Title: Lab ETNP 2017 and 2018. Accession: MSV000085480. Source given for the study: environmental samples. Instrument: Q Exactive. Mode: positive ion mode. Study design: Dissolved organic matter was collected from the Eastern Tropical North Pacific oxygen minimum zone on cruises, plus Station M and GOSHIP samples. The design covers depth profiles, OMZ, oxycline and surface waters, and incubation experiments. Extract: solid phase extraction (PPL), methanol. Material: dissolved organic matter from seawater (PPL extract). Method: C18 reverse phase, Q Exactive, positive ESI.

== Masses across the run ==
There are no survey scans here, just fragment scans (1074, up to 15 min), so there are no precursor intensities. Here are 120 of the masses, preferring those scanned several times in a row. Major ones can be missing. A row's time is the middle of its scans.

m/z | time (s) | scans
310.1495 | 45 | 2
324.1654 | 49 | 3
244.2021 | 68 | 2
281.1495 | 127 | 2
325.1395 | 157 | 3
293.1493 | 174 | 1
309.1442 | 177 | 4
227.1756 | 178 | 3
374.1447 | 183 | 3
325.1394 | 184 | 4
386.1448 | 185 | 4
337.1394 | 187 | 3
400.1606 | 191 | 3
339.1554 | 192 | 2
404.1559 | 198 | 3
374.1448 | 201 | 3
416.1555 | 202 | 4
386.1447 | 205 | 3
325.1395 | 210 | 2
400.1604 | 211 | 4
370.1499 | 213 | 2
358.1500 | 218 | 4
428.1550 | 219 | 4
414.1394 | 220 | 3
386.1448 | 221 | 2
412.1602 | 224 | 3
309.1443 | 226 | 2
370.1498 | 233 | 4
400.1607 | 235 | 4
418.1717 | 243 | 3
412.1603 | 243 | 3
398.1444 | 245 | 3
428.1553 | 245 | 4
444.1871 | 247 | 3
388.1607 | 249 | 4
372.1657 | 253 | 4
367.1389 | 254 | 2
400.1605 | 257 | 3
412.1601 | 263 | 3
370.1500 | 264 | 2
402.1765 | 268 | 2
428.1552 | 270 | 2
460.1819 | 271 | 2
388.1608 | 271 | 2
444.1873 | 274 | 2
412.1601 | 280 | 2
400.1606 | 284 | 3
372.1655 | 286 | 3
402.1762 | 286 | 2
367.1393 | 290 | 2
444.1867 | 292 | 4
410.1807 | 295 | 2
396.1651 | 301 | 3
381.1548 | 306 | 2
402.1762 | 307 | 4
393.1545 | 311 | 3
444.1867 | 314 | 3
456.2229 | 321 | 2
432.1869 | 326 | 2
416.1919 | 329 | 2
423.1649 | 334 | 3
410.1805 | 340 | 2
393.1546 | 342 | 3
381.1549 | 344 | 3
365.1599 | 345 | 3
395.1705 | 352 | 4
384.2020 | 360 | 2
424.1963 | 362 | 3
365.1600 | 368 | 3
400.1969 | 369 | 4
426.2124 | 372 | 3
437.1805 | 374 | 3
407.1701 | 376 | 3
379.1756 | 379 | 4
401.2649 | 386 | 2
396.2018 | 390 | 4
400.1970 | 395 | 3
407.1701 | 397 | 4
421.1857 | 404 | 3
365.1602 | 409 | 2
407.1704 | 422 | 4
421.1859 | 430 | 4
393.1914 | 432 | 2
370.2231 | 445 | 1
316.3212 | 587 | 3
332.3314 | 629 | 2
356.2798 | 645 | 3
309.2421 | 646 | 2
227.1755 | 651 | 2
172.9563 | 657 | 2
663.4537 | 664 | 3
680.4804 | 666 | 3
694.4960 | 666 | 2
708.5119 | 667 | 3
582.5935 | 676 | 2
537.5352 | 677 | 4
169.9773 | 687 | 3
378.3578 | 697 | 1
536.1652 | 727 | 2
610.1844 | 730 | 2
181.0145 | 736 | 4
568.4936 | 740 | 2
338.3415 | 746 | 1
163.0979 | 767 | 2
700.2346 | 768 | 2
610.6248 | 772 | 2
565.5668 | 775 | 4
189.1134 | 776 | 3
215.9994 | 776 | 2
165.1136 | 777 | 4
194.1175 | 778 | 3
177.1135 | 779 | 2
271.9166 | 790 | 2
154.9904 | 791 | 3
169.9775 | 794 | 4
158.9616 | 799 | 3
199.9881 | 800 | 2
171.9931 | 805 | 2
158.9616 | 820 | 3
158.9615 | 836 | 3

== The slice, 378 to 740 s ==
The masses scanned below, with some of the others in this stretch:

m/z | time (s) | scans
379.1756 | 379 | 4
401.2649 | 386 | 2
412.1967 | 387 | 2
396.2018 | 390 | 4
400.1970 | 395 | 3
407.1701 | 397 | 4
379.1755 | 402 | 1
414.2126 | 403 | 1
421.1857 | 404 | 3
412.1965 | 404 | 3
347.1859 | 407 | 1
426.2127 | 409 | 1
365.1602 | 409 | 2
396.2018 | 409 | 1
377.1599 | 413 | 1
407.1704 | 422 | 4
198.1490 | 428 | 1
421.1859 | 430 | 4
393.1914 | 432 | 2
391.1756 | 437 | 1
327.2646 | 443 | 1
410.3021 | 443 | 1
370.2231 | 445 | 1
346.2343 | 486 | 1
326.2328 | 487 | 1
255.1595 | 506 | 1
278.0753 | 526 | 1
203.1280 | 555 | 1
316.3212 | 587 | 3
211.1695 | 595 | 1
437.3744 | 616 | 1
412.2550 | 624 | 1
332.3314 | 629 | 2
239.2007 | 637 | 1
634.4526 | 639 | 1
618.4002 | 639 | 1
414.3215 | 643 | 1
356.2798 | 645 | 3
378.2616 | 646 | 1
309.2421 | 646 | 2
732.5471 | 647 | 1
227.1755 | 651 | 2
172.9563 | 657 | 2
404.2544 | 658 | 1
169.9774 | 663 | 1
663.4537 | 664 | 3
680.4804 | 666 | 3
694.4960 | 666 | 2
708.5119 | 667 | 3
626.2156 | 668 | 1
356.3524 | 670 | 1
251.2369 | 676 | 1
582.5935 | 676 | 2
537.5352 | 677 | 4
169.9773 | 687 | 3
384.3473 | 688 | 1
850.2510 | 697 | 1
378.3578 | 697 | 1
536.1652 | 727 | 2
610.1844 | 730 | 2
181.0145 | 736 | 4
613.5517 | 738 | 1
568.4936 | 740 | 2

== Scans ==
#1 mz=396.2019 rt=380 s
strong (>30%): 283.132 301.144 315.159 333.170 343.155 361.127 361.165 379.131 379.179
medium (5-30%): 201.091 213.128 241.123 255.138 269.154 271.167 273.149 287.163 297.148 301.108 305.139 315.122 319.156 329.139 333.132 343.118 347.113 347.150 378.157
C20H30NO7+; most likely C20H26O7 as [M+NH4]+. No structure assigned. (p = 0.95).
Peaks:
  361.165 = C20H25O6+ (loss of H2O + NH3)
  347.150 = C19H23O6+
  343.155 = C20H23O5+ (loss of 2 H2O + NH3)
  333.170 = C19H25O5+ (loss of CH5NO2)
  333.132 = C18H21O6+
  329.139 = C19H21O5+
  315.159 = C19H23O4+
  315.122 = C18H19O5+
  305.139 = C17H21O5+ (loss of C3H9NO2)
  301.144 = C18H21O4+
  301.108 = C17H17O5+
  297.148 = C19H21O3+
  287.163 = C18H23O3+ (loss of C2H7NO4)
  283.132 = C18H19O3+
  273.149 = C17H21O3+ (loss of C3H9NO4)
  269.154 = C18H21O2+
  255.138 = C17H19O2+
  213.128 = C15H17O+ (loss of C5H13NO6)
  201.091 = C13H13O2+ (loss of C7H17NO5)

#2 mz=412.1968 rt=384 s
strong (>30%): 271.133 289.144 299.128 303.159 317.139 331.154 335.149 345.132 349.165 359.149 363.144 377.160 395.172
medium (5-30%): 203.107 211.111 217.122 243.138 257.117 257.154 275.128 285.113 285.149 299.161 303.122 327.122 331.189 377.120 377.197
C20H30NO8+; most likely C20H26O8 as [M+NH4]+. No structure assigned. (p = 0.96).
Peaks:
  377.160 = C20H25O7+ (loss of H2O + NH3)
  363.144 = C19H23O7+
  359.149 = C20H23O6+ (loss of 2 H2O + NH3)
  349.165 = C19H25O6+ (loss of CH5NO2)
  345.132 = C19H21O6+
  335.149 = C18H23O6+ (loss of C2H7NO2)
  331.154 = C19H23O5+
  327.122 = C19H19O5+
  317.139 = C18H21O5+
  303.159 = C18H23O4+ (loss of C2H7NO4)
  303.122 = C17H19O5+
  299.128 = C18H19O4+
  289.144 = C17H21O4+ (loss of C3H9NO4)
  285.149 = C18H21O3+
  285.113 = C17H17O4+
  275.128 = C16H19O4+ (loss of C4H11NO4)
  271.133 = C17H19O3+
  257.154 = C17H21O2+ (loss of C3H9NO6)
  243.138 = C16H19O2+ (loss of C4H11NO6)
  217.122 = C14H17O2+ (loss of C6H13NO6)
  211.111 = C15H15O+
  203.107 = C13H15O2+

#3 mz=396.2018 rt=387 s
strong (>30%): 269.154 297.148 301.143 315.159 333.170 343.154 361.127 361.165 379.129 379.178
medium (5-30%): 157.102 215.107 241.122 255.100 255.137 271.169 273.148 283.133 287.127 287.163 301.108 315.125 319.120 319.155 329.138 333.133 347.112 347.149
C20H30NO7+; most likely C20H26O7 as [M+NH4]+. No structure assigned. (p = 0.97).
Peaks:
  361.165 = C20H25O6+ (loss of H2O + NH3)
  347.149 = C19H23O6+
  343.154 = C20H23O5+ (loss of 2 H2O + NH3)
  333.170 = C19H25O5+ (loss of CH5NO2)
  333.133 = C18H21O6+
  329.138 = C19H21O5+
  319.155 = C18H23O5+ (loss of C2H7NO2)
  315.159 = C19H23O4+
  301.143 = C18H21O4+
  301.108 = C17H17O5+
  297.148 = C19H21O3+
  287.163 = C18H23O3+ (loss of C2H7NO4)
  287.127 = C17H19O4+
  283.133 = C18H19O3+
  273.148 = C17H21O3+ (loss of C3H9NO4)
  271.169 = C18H23O2+ (loss of C2H7NO5)
  269.154 = C18H21O2+
  255.137 = C17H19O2+
  215.107 = C14H15O2+ (loss of C6H15NO5)
  157.102 = C12H13+

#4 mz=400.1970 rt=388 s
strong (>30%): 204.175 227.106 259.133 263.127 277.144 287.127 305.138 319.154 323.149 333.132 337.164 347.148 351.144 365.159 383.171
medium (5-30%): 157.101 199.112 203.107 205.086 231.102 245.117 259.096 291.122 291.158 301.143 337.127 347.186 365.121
Ion formula C19H30NO8+; adduct and structure open. (p = 1.00).
Peaks:
  383.171 = C19H27O8+ (loss of NH3)
  365.159 = C19H25O7+ (loss of H2O + NH3)
  351.144 = C18H23O7+
  347.148 = C19H23O6+ (loss of 2 H2O + NH3)
  337.164 = C18H25O6+ (loss of CH5NO2)
  337.127 = C17H21O7+
  333.132 = C18H21O6+
  323.149 = C17H23O6+ (loss of C2H7NO2)
  319.154 = C18H23O5+
  305.138 = C17H21O5+
  301.143 = C18H21O4+
  291.158 = C17H23O4+ (loss of C2H7NO4)
  291.122 = C16H19O5+
  287.127 = C17H19O4+
  277.144 = C16H21O4+ (loss of C3H9NO4)
  263.127 = C15H19O4+ (loss of C4H11NO4)
  259.133 = C16H19O3+
  205.086 = C12H13O3+ (loss of C7H17NO5)
  204.175 = C14H22N+ (loss of C5H8O8)
  203.107 = C13H15O2+ (loss of C6H15NO6)
  199.112 = C14H15O+
  157.101 = C12H13+

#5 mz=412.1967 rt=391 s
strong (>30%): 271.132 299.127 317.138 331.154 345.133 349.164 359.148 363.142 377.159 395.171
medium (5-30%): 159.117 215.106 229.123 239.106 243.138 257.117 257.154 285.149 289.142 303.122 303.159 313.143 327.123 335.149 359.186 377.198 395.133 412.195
C20H30NO8+; most likely C20H26O8 as [M+NH4]+. No structure assigned. (p = 0.97).
Peaks:
  412.195 = C20H30NO8+ precursor
  395.171 = C20H27O8+ (loss of NH3)
  377.159 = C20H25O7+ (loss of H2O + NH3)
  359.148 = C20H23O6+ (loss of 2 H2O + NH3)
  349.164 = C19H25O6+ (loss of CH5NO2)
  345.133 = C19H21O6+
  335.149 = C18H23O6+ (loss of C2H7NO2)
  331.154 = C19H23O5+
  327.123 = C19H19O5+
  317.138 = C18H21O5+
  313.143 = C19H21O4+
  303.159 = C18H23O4+ (loss of C2H7NO4)
  303.122 = C17H19O5+
  299.127 = C18H19O4+
  289.142 = C17H21O4+ (loss of C3H9NO4)
  285.149 = C18H21O3+
  271.132 = C17H19O3+
  257.154 = C17H21O2+ (loss of C3H9NO6)
  243.138 = C16H19O2+ (loss of C4H11NO6)
  229.123 = C15H17O2+ (loss of C5H13NO6)
  215.106 = C14H15O2+ (loss of C6H15NO6)
  159.117 = C12H15+

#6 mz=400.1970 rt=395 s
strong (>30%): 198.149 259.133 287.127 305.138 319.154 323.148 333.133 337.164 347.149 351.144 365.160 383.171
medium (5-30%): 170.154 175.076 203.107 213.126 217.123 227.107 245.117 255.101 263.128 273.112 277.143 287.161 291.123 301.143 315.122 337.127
Ion formula C19H30NO8+; adduct and structure open. (p = 1.00).
Peaks:
  383.171 = C19H27O8+ (loss of NH3)
  365.160 = C19H25O7+ (loss of H2O + NH3)
  351.144 = C18H23O7+
  347.149 = C19H23O6+ (loss of 2 H2O + NH3)
  337.164 = C18H25O6+ (loss of CH5NO2)
  337.127 = C17H21O7+
  333.133 = C18H21O6+
  323.148 = C17H23O6+ (loss of C2H7NO2)
  319.154 = C18H23O5+
  315.122 = C18H19O5+
  305.138 = C17H21O5+
  301.143 = C18H21O4+
  291.123 = C16H19O5+
  287.127 = C17H19O4+
  277.143 = C16H21O4+ (loss of C3H9NO4)
  273.112 = C16H17O4+
  263.128 = C15H19O4+ (loss of C4H11NO4)
  259.133 = C16H19O3+
  255.101 = C16H15O3+
  217.123 = C14H17O2+ (loss of C5H13NO6)
  203.107 = C13H15O2+ (loss of C6H15NO6)
  198.149 = C11H20NO2+
  175.076 = C11H11O2+
  170.154 = C10H20NO+

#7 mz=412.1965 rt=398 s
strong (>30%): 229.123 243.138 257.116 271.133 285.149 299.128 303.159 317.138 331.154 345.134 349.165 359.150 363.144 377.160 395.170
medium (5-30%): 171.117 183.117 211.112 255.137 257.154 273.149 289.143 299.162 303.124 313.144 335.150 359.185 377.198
C20H30NO8+; most likely C20H26O8 as [M+NH4]+. No structure assigned. (p = 0.96).
Peaks:
  395.170 = C20H27O8+ (loss of NH3)
  377.160 = C20H25O7+ (loss of H2O + NH3)
  363.144 = C19H23O7+
  359.150 = C20H23O6+ (loss of 2 H2O + NH3)
  349.165 = C19H25O6+ (loss of CH5NO2)
  345.134 = C19H21O6+
  335.150 = C18H23O6+ (loss of C2H7NO2)
  331.154 = C19H23O5+
  317.138 = C18H21O5+
  313.144 = C19H21O4+
  303.159 = C18H23O4+ (loss of C2H7NO4)
  303.124 = C17H19O5+
  299.128 = C18H19O4+
  289.143 = C17H21O4+ (loss of C3H9NO4)
  285.149 = C18H21O3+
  273.149 = C17H21O3+ (loss of C3H9NO5)
  271.133 = C17H19O3+
  257.154 = C17H21O2+ (loss of C3H9NO6)
  255.137 = C17H19O2+
  243.138 = C16H19O2+ (loss of C4H11NO6)
  229.123 = C15H17O2+ (loss of C5H13NO6)
  211.112 = C15H15O+
  183.117 = C14H15+
  171.117 = C13H15+

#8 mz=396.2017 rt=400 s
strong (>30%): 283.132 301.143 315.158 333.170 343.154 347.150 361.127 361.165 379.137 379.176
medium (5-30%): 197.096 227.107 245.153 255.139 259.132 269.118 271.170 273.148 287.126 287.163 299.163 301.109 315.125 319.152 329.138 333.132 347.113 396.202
C20H30NO7+; most likely C20H26O7 as [M+NH4]+. No structure assigned. (p = 0.96).
Peaks:
  396.202 = C20H30NO7+ precursor
  379.176 = C20H27O7+ (loss of NH3)
  361.165 = C20H25O6+ (loss of H2O + NH3)
  347.150 = C19H23O6+
  343.154 = C20H23O5+ (loss of 2 H2O + NH3)
  333.170 = C19H25O5+ (loss of CH5NO2)
  333.132 = C18H21O6+
  329.138 = C19H21O5+
  315.158 = C19H23O4+
  301.143 = C18H21O4+
  301.109 = C17H17O5+
  299.163 = C19H23O3+
  287.163 = C18H23O3+ (loss of C2H7NO4)
  283.132 = C18H19O3+
  273.148 = C17H21O3+ (loss of C3H9NO4)
  271.170 = C18H23O2+ (loss of C2H7NO5)
  269.118 = C17H17O3+
  259.132 = C16H19O3+ (loss of C4H11NO4)
  255.139 = C17H19O2+
  245.153 = C16H21O2+ (loss of C4H9NO5)
  197.096 = C14H13O+

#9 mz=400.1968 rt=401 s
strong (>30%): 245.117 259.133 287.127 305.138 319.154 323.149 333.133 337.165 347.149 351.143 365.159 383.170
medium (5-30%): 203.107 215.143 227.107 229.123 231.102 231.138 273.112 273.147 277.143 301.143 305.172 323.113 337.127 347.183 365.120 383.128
C19H30NO8+; most likely C19H26O8 as [M+NH4]+. No structure assigned. (p = 0.96).
Peaks:
  383.170 = C19H27O8+ (loss of NH3)
  365.159 = C19H25O7+ (loss of H2O + NH3)
  351.143 = C18H23O7+
  347.149 = C19H23O6+ (loss of 2 H2O + NH3)
  337.165 = C18H25O6+ (loss of CH5NO2)
  337.127 = C17H21O7+
  333.133 = C18H21O6+
  323.149 = C17H23O6+ (loss of C2H7NO2)
  323.113 = C16H19O7+
  319.154 = C18H23O5+
  305.138 = C17H21O5+
  301.143 = C18H21O4+
  287.127 = C17H19O4+
  277.143 = C16H21O4+ (loss of C3H9NO4)
  273.147 = C17H21O3+
  273.112 = C16H17O4+
  259.133 = C16H19O3+
  231.138 = C15H19O2+ (loss of C4H11NO6)
  215.143 = C15H19O+ (loss of C4H11NO7)
  203.107 = C13H15O2+ (loss of C6H15NO6)

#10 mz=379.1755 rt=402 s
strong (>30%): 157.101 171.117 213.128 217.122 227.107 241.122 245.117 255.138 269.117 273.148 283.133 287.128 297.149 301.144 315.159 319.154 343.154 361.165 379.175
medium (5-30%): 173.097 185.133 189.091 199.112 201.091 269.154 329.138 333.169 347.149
Ion formula C20H27O7+; adduct and structure open. (p = 1.00).
Peaks:
  379.175 = C20H27O7+ precursor
  361.165 = C20H25O6+ (loss of H2O)
  347.149 = C19H23O6+ (loss of CH4O)
  343.154 = C20H23O5+ (loss of 2 H2O)
  333.169 = C19H25O5+ (loss of CH2O2)
  329.138 = C19H21O5+
  319.154 = C18H23O5+ (loss of C2H4O2)
  315.159 = C19H23O4+ (loss of CH2O2 + H2O)
  301.144 = C18H21O4+ (loss of C2H6O3)
  297.149 = C19H21O3+
  287.128 = C17H19O4+ (loss of C3H8O3)
  283.133 = C18H19O3+
  273.148 = C17H21O3+ (loss of C3H6O4)
  269.154 = C18H21O2+ (loss of C2H6O5)
  269.117 = C17H17O3+
  255.138 = C17H19O2+ (loss of C3H8O5)
  245.117 = C15H17O3+ (loss of C5H10O4)
  241.122 = C16H17O2+ (loss of C4H10O5)
  227.107 = C15H15O2+ (loss of C5H12O5)
  217.122 = C14H17O2+ (loss of C6H10O5)
  213.128 = C15H17O+ (loss of C5H10O6)
  201.091 = C13H13O2+ (loss of C7H14O5)
  199.112 = C14H15O+ (loss of C6H12O6)
  189.091 = C12H13O2+ (loss of C8H14O5)
  185.133 = C14H17+ (loss of C6H10O7)
  173.097 = C12H13O+
  171.117 = C13H15+
  157.101 = C12H13+

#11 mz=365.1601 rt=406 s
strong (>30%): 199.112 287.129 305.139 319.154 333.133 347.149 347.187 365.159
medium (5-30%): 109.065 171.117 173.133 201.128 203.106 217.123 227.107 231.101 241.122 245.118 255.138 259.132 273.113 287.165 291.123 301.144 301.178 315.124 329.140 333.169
Ion formula C19H25O7+; adduct and structure open. (p = 1.00).
Peaks:
  365.159 = C19H25O7+ precursor
  347.149 = C19H23O6+ (loss of H2O)
  333.133 = C18H21O6+ (loss of CH4O)
  329.140 = C19H21O5+ (loss of 2 H2O)
  319.154 = C18H23O5+ (loss of CH2O2)
  315.124 = C18H19O5+
  305.139 = C17H21O5+ (loss of C2H4O2)
  301.144 = C18H21O4+ (loss of CH2O2 + H2O)
  291.123 = C16H19O5+ (loss of C3H6O2)
  287.165 = C18H23O3+ (loss of CH2O4)
  287.129 = C17H19O4+ (loss of C2H6O3)
  273.113 = C16H17O4+ (loss of C3H8O3)
  259.132 = C16H19O3+ (loss of C3H6O4)
  255.138 = C17H19O2+ (loss of C2H6O5)
  245.118 = C15H17O3+ (loss of C4H8O4)
  241.122 = C16H17O2+ (loss of C3H8O5)
  231.101 = C14H15O3+ (loss of C5H10O4)
  227.107 = C15H15O2+ (loss of C4H10O5)
  217.123 = C14H17O2+ (loss of C5H8O5)
  203.106 = C13H15O2+ (loss of C6H10O5)
  201.128 = C14H17O+ (loss of C5H8O6)
  199.112 = C14H15O+ (loss of C5H10O6)
  173.133 = C13H17+ (loss of C6H8O7)
  171.117 = C13H15+ (loss of C6H10O7)
  109.065 = C7H9O+

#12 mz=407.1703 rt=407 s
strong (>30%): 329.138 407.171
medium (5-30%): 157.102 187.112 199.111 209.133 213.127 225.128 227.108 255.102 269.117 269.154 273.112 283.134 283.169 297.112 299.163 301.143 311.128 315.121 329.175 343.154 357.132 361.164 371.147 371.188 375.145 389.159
C21H27O8+; most likely C21H26O8 as [M+H]+. No structure assigned. (p = 0.83).
Ranked candidates for C21H26O8 [M+H]+:
  Ailantinol A, COC(=O)C(C)C1CC(=O)OC2CC3C(C)=CC(=O)C(O)C3(C)C3C(=O)OCC213, p=10%
  none of these, p=90%
Peaks:
  407.171 = C21H27O8+ precursor
  389.159 = C21H25O7+ (loss of H2O)
  375.145 = C20H23O7+ (loss of CH4O)
  361.164 = C20H25O6+ (loss of CH2O2)
  357.132 = C20H21O6+
  343.154 = C20H23O5+ (loss of CH2O2 + H2O)
  329.175 = C20H25O4+ (loss of CH2O4)
  329.138 = C19H21O5+ (loss of C2H6O3)
  311.128 = C19H19O4+
  301.143 = C18H21O4+ (loss of C3H6O4)
  299.163 = C19H23O3+ (loss of C2H4O5)
  297.112 = C18H17O4+
  283.169 = C19H23O2+ (loss of C2H4O6)
  283.134 = C18H19O3+ (loss of C3H8O5)
  273.112 = C16H17O4+ (loss of C5H10O4)
  269.154 = C18H21O2+ (loss of C3H6O6)
  269.117 = C17H17O3+ (loss of C4H10O5)
  255.102 = C16H15O3+ (loss of C5H12O5)
  225.128 = C16H17O+ (loss of C5H10O7)
  213.127 = C15H17O+ (loss of C6H10O7)
  209.133 = C16H17+ (loss of C5H10O8)
  199.111 = C14H15O+
  187.112 = C13H15O+
  157.102 = C12H13+

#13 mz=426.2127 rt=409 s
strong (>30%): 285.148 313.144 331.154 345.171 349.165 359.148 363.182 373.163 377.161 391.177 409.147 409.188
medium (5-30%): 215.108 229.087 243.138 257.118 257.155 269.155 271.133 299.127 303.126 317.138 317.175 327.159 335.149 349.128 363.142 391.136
C21H32NO8+; most likely C21H28O8 as [M+NH4]+. No structure assigned. (p = 0.95).
Peaks:
  409.188 = C21H29O8+ (loss of NH3)
  391.177 = C21H27O7+ (loss of H2O + NH3)
  377.161 = C20H25O7+
  373.163 = C21H25O6+ (loss of 2 H2O + NH3)
  363.182 = C20H27O6+ (loss of CH5NO2)
  359.148 = C20H23O6+
  349.165 = C19H25O6+ (loss of C2H7NO2)
  349.128 = C18H21O7+
  345.171 = C20H25O5+
  335.149 = C18H23O6+ (loss of C3H9NO2)
  331.154 = C19H23O5+
  327.159 = C20H23O4+
  317.175 = C19H25O4+ (loss of C2H7NO4)
  317.138 = C18H21O5+
  313.144 = C19H21O4+
  299.127 = C18H19O4+
  285.148 = C18H21O3+
  269.155 = C18H21O2+
  243.138 = C16H19O2+ (loss of C5H13NO6)
  229.087 = C14H13O3+
  215.108 = C14H15O2+

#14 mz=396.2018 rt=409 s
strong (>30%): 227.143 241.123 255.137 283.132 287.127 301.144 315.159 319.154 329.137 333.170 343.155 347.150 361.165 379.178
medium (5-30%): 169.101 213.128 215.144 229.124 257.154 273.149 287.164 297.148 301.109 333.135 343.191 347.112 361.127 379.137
C20H30NO7+; most likely C20H26O7 as [M+NH4]+. No structure assigned. (p = 0.95).
Peaks:
  361.165 = C20H25O6+ (loss of H2O + NH3)
  347.150 = C19H23O6+
  343.155 = C20H23O5+ (loss of 2 H2O + NH3)
  333.170 = C19H25O5+ (loss of CH5NO2)
  329.137 = C19H21O5+
  319.154 = C18H23O5+ (loss of C2H7NO2)
  315.159 = C19H23O4+
  301.144 = C18H21O4+
  297.148 = C19H21O3+
  287.164 = C18H23O3+ (loss of C2H7NO4)
  287.127 = C17H19O4+
  283.132 = C18H19O3+
  273.149 = C17H21O3+ (loss of C3H9NO4)
  257.154 = C17H21O2+ (loss of C3H9NO5)
  255.137 = C17H19O2+
  227.143 = C16H19O+ (loss of C4H11NO6)
  215.144 = C15H19O+ (loss of C5H11NO6)
  213.128 = C15H17O+ (loss of C5H13NO6)
  169.101 = C13H13+

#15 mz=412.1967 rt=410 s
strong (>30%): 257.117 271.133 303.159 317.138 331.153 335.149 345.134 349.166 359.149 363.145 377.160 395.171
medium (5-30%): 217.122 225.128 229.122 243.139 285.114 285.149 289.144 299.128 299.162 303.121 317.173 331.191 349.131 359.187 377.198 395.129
C20H30NO8+; most likely C20H26O8 as [M+NH4]+. No structure assigned. (p = 0.96).
Peaks:
  395.171 = C20H27O8+ (loss of NH3)
  377.160 = C20H25O7+ (loss of H2O + NH3)
  363.145 = C19H23O7+
  359.149 = C20H23O6+ (loss of 2 H2O + NH3)
  349.166 = C19H25O6+ (loss of CH5NO2)
  345.134 = C19H21O6+
  335.149 = C18H23O6+ (loss of C2H7NO2)
  331.153 = C19H23O5+
  317.138 = C18H21O5+
  303.159 = C18H23O4+ (loss of C2H7NO4)
  303.121 = C17H19O5+
  299.128 = C18H19O4+
  289.144 = C17H21O4+ (loss of C3H9NO4)
  285.149 = C18H21O3+
  271.133 = C17H19O3+
  243.139 = C16H19O2+ (loss of C4H11NO6)
  229.122 = C15H17O2+ (loss of C5H13NO6)
  225.128 = C16H17O+
  217.122 = C14H17O2+ (loss of C6H13NO6)

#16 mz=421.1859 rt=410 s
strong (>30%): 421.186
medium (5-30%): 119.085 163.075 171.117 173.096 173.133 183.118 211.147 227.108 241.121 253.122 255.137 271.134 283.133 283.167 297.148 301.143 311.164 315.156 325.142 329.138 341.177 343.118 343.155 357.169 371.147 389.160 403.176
C22H29O8+; most likely C22H28O8 as [M+H]+. No structure assigned. (p = 0.83).
Peaks:
  421.186 = C22H29O8+ precursor
  403.176 = C22H27O7+ (loss of H2O)
  389.160 = C21H25O7+ (loss of CH4O)
  371.147 = C21H23O6+
  357.169 = C21H25O5+ (loss of CH2O2 + H2O)
  343.155 = C20H23O5+ (loss of C2H6O3)
  343.118 = C19H19O6+
  329.138 = C19H21O5+ (loss of C3H8O3)
  325.142 = C20H21O4+
  311.164 = C20H23O3+ (loss of C2H6O5)
  301.143 = C18H21O4+ (loss of C4H8O4)
  297.148 = C19H21O3+ (loss of C3H8O5)
  283.133 = C18H19O3+ (loss of C4H10O5)
  271.134 = C17H19O3+ (loss of C5H10O5)
  255.137 = C17H19O2+ (loss of C5H10O6)
  253.122 = C17H17O2+ (loss of C5H12O6)
  241.121 = C16H17O2+ (loss of C6H12O6)
  227.108 = C15H15O2+ (loss of C7H14O6)
  183.118 = C14H15+
  173.133 = C13H17+
  173.096 = C12H13O+
  171.117 = C13H15+
  163.075 = C10H11O2+
  119.085 = C9H11+

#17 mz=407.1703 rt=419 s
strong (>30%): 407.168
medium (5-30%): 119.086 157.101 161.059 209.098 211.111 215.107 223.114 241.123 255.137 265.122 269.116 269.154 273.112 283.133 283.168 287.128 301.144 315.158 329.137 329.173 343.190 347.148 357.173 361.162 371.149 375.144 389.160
C21H27O8+; most likely C21H26O8 as [M+H]+. No structure assigned. (p = 0.83).
Ranked candidates for C21H26O8 [M+H]+:
  Ailantinol A, COC(=O)C(C)C1CC(=O)OC2CC3C(C)=CC(=O)C(O)C3(C)C3C(=O)OCC213, p=30%
  C=C1C(O)C2(O)OCC34C(CC5C(C)=CC(=O)C(O)C5(C)C23)OC(=O)C(OC)C14, p=5%
  COC(=O)CC1C(C)C(=O)OC2CC3C(C)=CC(=O)C(O)C3(C)C3C(=O)OCC213, p=3%
  none of these, p=62%
Peaks:
  407.168 = C21H27O8+ precursor
  389.160 = C21H25O7+ (loss of H2O)
  375.144 = C20H23O7+ (loss of CH4O)
  371.149 = C21H23O6+ (loss of 2 H2O)
  347.148 = C19H23O6+ (loss of C2H4O2)
  329.137 = C19H21O5+ (loss of C2H6O3)
  315.158 = C19H23O4+ (loss of C2H4O4)
  301.144 = C18H21O4+ (loss of C3H6O4)
  287.128 = C17H19O4+ (loss of C4H8O4)
  283.133 = C18H19O3+ (loss of C3H8O5)
  273.112 = C16H17O4+ (loss of C5H10O4)
  269.154 = C18H21O2+ (loss of C3H6O6)
  269.116 = C17H17O3+ (loss of C4H10O5)
  265.122 = C18H17O2+
  241.123 = C16H17O2+ (loss of C5H10O6)
  215.107 = C14H15O2+ (loss of C7H12O6)
  211.111 = C15H15O+ (loss of C6H12O7)
  161.059 = C10H9O2+
  157.101 = C12H13+
  119.086 = C9H11+

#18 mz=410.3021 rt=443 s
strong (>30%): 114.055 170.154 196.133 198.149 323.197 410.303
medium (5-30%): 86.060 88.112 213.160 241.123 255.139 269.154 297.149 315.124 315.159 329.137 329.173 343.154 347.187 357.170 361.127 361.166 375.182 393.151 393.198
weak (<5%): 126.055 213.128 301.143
C22H40N3O4+; most likely C22H39N3O4 as [M+H]+. No structure assigned. (p = 0.83).
Peaks:
  410.303 = C22H40N3O4+ precursor
  323.197 = C17H27N2O4+ (loss of C5H13N)
  213.160 = C11H21N2O2+ (loss of C11H19NO2)
  213.128 = C15H17O+
  198.149 = C11H20NO2+
  196.133 = C11H18NO2+
  170.154 = C10H20NO+
  126.055 = C6H8NO2+
  114.055 = C5H8NO2+
  88.112 = C5H14N+
  86.060 = C4H8NO+

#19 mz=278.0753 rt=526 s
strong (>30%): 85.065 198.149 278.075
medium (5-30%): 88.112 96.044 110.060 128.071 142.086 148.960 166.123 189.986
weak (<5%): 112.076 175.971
Ion formula probably C11H21BrNO2+. (p = 0.55).
Peaks:
  278.075 = C11H21BrNO2+ precursor
  198.149 = C11H20NO2+ (loss of HBr)
  189.986 = C6H9BrNO+ (loss of C5H12O)
  175.971 = C5H7BrNO+ (loss of C6H14O)
  166.123 = C10H16NO+
  148.960 = C4H6BrO+ (loss of C7H15NO)
  142.086 = C7H12NO2+ (loss of C4H9Br)
  128.071 = C6H10NO2+ (loss of C5H11Br)
  110.060 = C6H8NO+
  96.044 = C5H6NO+
  88.112 = C5H14N+ (loss of C6H7BrO2)
  85.065 = C5H9O+ (loss of C6H12BrNO)

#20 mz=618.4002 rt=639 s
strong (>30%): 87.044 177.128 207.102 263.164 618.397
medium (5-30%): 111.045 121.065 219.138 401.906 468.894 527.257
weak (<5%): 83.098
[M+NH4]+ of C35H52O8; a weak lead is Cc1cc(CCC(=O)OCCOCCCOCCOC(=O)CCc2cc(C)c(O)c(C(C)(C)C)c2)cc(C(C)(C)C)c1O or something close to it. (p = 0.52). Class: Benzene and substituted derivatives.
Ranked candidates for C35H52O8 [M+NH4]+:
  Cc1cc(CCC(=O)OCCOCCCOCCOC(=O)CCc2cc(C)c(O)c(C(C)(C)C)c2)cc(C(C)(C)C)c1O, p=23%
  CCC(C)(C)c1cc(CCC(=O)OCCOCCOCCOC(=O)CCc2cc(C)c(O)c(C(C)(C)C)c2)cc(C)c1O (in silico), p=7%
  Cc1cc(CCC(=O)OCCOCC(C)OCCOC(=O)CCc2cc(C)c(O)c(C(C)(C)C)c2)cc(C(C)(C)C)c1O, p=4%
  none of these, p=66%
Peaks:
  618.397 = C35H56NO8+ precursor
  263.164 = C16H23O3+
  219.138 = C14H19O2+
  207.102 = C12H15O3+
  177.128 = C12H17O+
  121.065 = C8H9O+
  87.044 = C4H7O2+

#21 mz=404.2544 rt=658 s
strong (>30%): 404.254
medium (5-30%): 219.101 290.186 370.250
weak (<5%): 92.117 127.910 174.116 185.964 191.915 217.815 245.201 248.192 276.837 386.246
Ranked ion formulas (unconfirmed): C22H34N3O4+, score 0.87. If right, neutral C22H33N3O4, [M+H]+. Under C22H34N3O4+: fragment formulas: 386.246 C22H32N3O3+, 290.186 C16H24N3O2+, 245.201 C16H25N2+, 219.101 C13H15O3+. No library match.

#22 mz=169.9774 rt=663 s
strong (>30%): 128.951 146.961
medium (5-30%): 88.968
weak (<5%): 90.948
Likely inorganic or metal-containing ion. (p = 0.80)

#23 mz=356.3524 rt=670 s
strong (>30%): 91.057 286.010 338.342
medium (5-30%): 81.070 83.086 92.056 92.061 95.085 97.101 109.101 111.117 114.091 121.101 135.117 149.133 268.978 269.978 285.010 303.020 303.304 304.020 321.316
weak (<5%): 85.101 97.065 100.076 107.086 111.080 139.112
C22H46NO2+; most likely C22H45NO2 as [M+H]+. No structure assigned. Much of the strong signal is not assigned to this ion.

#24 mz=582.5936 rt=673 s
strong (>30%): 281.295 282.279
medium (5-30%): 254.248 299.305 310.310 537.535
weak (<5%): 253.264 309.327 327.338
[M+NH4]+ of C36H72N2O2; a weak lead is N-[2-(hexadecanoylamino)ethyl]octadecanamide, CCCCCCCCCCCCCCCCCC(=O)NCCNC(=O)CCCCCCCCCCCCCCC or something close to it. (p = 0.63).
Peaks:
  537.535 = C34H69N2O2+ (loss of C2H7N)
  310.310 = C20H40NO+
  299.305 = C18H39N2O+
  282.279 = C18H36NO+
  281.295 = C18H37N2+
  254.248 = C16H32NO+
  253.264 = C16H33N2+

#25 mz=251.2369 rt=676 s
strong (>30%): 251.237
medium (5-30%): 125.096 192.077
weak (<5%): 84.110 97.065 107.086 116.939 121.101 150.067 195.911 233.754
Ion formula probably C17H31O+. (p = 0.82).
Ranked candidates for C17H30O [M+H]+:
  3-methylcyclohexadec-5-en-1-one, CC1CC=CCCCCCCCCCCC(=O)C1, p=16%
  5,9,13-trimethyltetradeca-4,6-dien-3-one, CCC(=O)C=C(C)C=CCC(C)CCCC(C)C, p=12%
  cycloheptadec-2-en-1-one, O=C1C=CCCCCCCCCCCCCCC1, p=6%
  Avocadanofuran, CCCCCCCCCCCCCc1ccco1, p=4%
  none of these, p=62%
Peaks:
  251.237 = C17H31O+ precursor
  125.096 = C8H13O+ (loss of C9H18)
  121.101 = C9H13+ (loss of C8H18O)
  107.086 = C8H11+ (loss of C9H20O)
  97.065 = C6H9O+ (loss of C11H22)

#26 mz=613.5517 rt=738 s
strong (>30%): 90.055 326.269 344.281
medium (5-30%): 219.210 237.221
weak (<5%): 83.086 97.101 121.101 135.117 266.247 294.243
[M+NH4]+ of C36H69NO5; a weak lead is 2-(3-hexadecanoyloxyoctadecanoylamino)acetic acid, CCCCCCCCCCCCCCCC(=O)OC(CCCCCCCCCCCCCCC)CC(=O)NCC(=O)O or something close to it. (p = 0.51). Class: Carboxylic acids and derivatives.
Peaks:
  344.281 = C19H38NO4+
  326.269 = C19H36NO3+
  266.247 = C17H32NO+
  237.221 = C16H29O+
  219.210 = C16H27+
  121.101 = C9H13+
  90.055 = C3H8NO2+

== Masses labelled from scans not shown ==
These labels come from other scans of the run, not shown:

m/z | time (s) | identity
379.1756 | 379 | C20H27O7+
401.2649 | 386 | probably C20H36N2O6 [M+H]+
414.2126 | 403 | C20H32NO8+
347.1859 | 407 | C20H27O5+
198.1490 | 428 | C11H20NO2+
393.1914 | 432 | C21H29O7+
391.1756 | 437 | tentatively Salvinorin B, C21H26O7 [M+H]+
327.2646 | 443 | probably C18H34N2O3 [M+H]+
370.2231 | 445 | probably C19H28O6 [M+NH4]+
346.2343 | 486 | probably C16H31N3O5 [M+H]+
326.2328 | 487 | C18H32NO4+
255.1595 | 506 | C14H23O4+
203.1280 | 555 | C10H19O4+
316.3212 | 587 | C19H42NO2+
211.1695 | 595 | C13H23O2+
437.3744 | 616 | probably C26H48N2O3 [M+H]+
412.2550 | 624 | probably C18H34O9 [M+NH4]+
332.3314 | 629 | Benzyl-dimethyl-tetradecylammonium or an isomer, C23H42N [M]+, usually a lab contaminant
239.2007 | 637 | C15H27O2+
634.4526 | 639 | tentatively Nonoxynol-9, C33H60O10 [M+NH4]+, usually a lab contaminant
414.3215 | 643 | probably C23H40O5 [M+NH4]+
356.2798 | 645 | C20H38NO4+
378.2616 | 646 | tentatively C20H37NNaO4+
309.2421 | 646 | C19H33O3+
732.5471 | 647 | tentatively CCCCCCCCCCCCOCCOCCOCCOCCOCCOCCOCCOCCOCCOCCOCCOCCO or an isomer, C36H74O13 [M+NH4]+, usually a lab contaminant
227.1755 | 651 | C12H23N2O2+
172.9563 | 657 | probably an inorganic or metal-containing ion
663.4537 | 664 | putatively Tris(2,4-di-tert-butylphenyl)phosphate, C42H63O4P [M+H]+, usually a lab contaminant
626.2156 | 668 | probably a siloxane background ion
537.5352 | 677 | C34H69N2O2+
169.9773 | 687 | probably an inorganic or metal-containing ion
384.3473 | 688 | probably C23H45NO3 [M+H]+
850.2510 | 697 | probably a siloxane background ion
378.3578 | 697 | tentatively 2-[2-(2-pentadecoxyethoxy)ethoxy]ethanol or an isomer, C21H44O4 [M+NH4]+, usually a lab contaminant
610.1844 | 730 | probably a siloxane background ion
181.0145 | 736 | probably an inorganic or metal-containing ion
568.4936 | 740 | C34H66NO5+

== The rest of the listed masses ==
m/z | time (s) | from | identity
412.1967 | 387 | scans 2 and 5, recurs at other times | probably C20H26O8 [M+NH4]+ (perhaps background, or a peak's tail)
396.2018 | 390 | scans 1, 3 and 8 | probably C20H26O7 [M+NH4]+
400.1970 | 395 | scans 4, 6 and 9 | probably C19H26O8 [M+NH4]+
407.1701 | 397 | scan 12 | probably C21H26O8 [M+H]+
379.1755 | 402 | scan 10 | C20H27O7+
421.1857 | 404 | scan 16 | probably C22H28O8 [M+H]+
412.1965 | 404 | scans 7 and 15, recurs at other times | probably C20H26O8 [M+NH4]+ (perhaps background, or a peak's tail)
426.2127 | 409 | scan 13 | probably C21H28O8 [M+NH4]+
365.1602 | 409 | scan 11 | C19H25O7+
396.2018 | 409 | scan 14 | probably C20H26O7 [M+NH4]+
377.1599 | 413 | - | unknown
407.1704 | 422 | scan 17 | probably C21H26O8 [M+H]+
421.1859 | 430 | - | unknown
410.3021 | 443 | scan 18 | probably C22H39N3O4 [M+H]+
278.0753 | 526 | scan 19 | tentatively C11H21BrNO2+
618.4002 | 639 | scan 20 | tentatively Cc1cc(CCC(=O)OCCOCCCOCCOC(=O)CCc2cc(C)c(O)c(C(C)(C)C)c2)cc(C(C)(C)C)c1O or an isomer, C35H52O8 [M+NH4]+, usually a lab contaminant
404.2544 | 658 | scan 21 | unknown
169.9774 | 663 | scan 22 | probably an inorganic or metal-containing ion
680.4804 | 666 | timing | probably [M+NH4]+ of the molecule that gives 663.4537 (putatively Tris(2,4-di-tert-butylphenyl)phosphate), usually a lab contaminant
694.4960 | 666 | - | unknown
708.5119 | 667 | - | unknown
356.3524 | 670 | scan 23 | probably C22H45NO2 [M+H]+ (the spectrum may be mixed)
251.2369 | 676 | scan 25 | tentatively C17H31O+
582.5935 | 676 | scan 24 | tentatively N-[2-(hexadecanoylamino)ethyl]octadecanamide or an isomer, C36H72N2O2 [M+NH4]+, usually a lab contaminant
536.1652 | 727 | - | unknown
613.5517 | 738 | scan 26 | tentatively 2-(3-hexadecanoyloxyoctadecanoylamino)acetic acid or an isomer, C36H69NO5 [M+NH4]+

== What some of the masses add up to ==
- At 664 s, 2 masses probably come from one molecule, putatively Tris(2,4-di-tert-butylphenyl)phosphate (C42H63O4P), usually a lab contaminant: 663.4537 [M+H]+ and 680.4804 [M+NH4]+.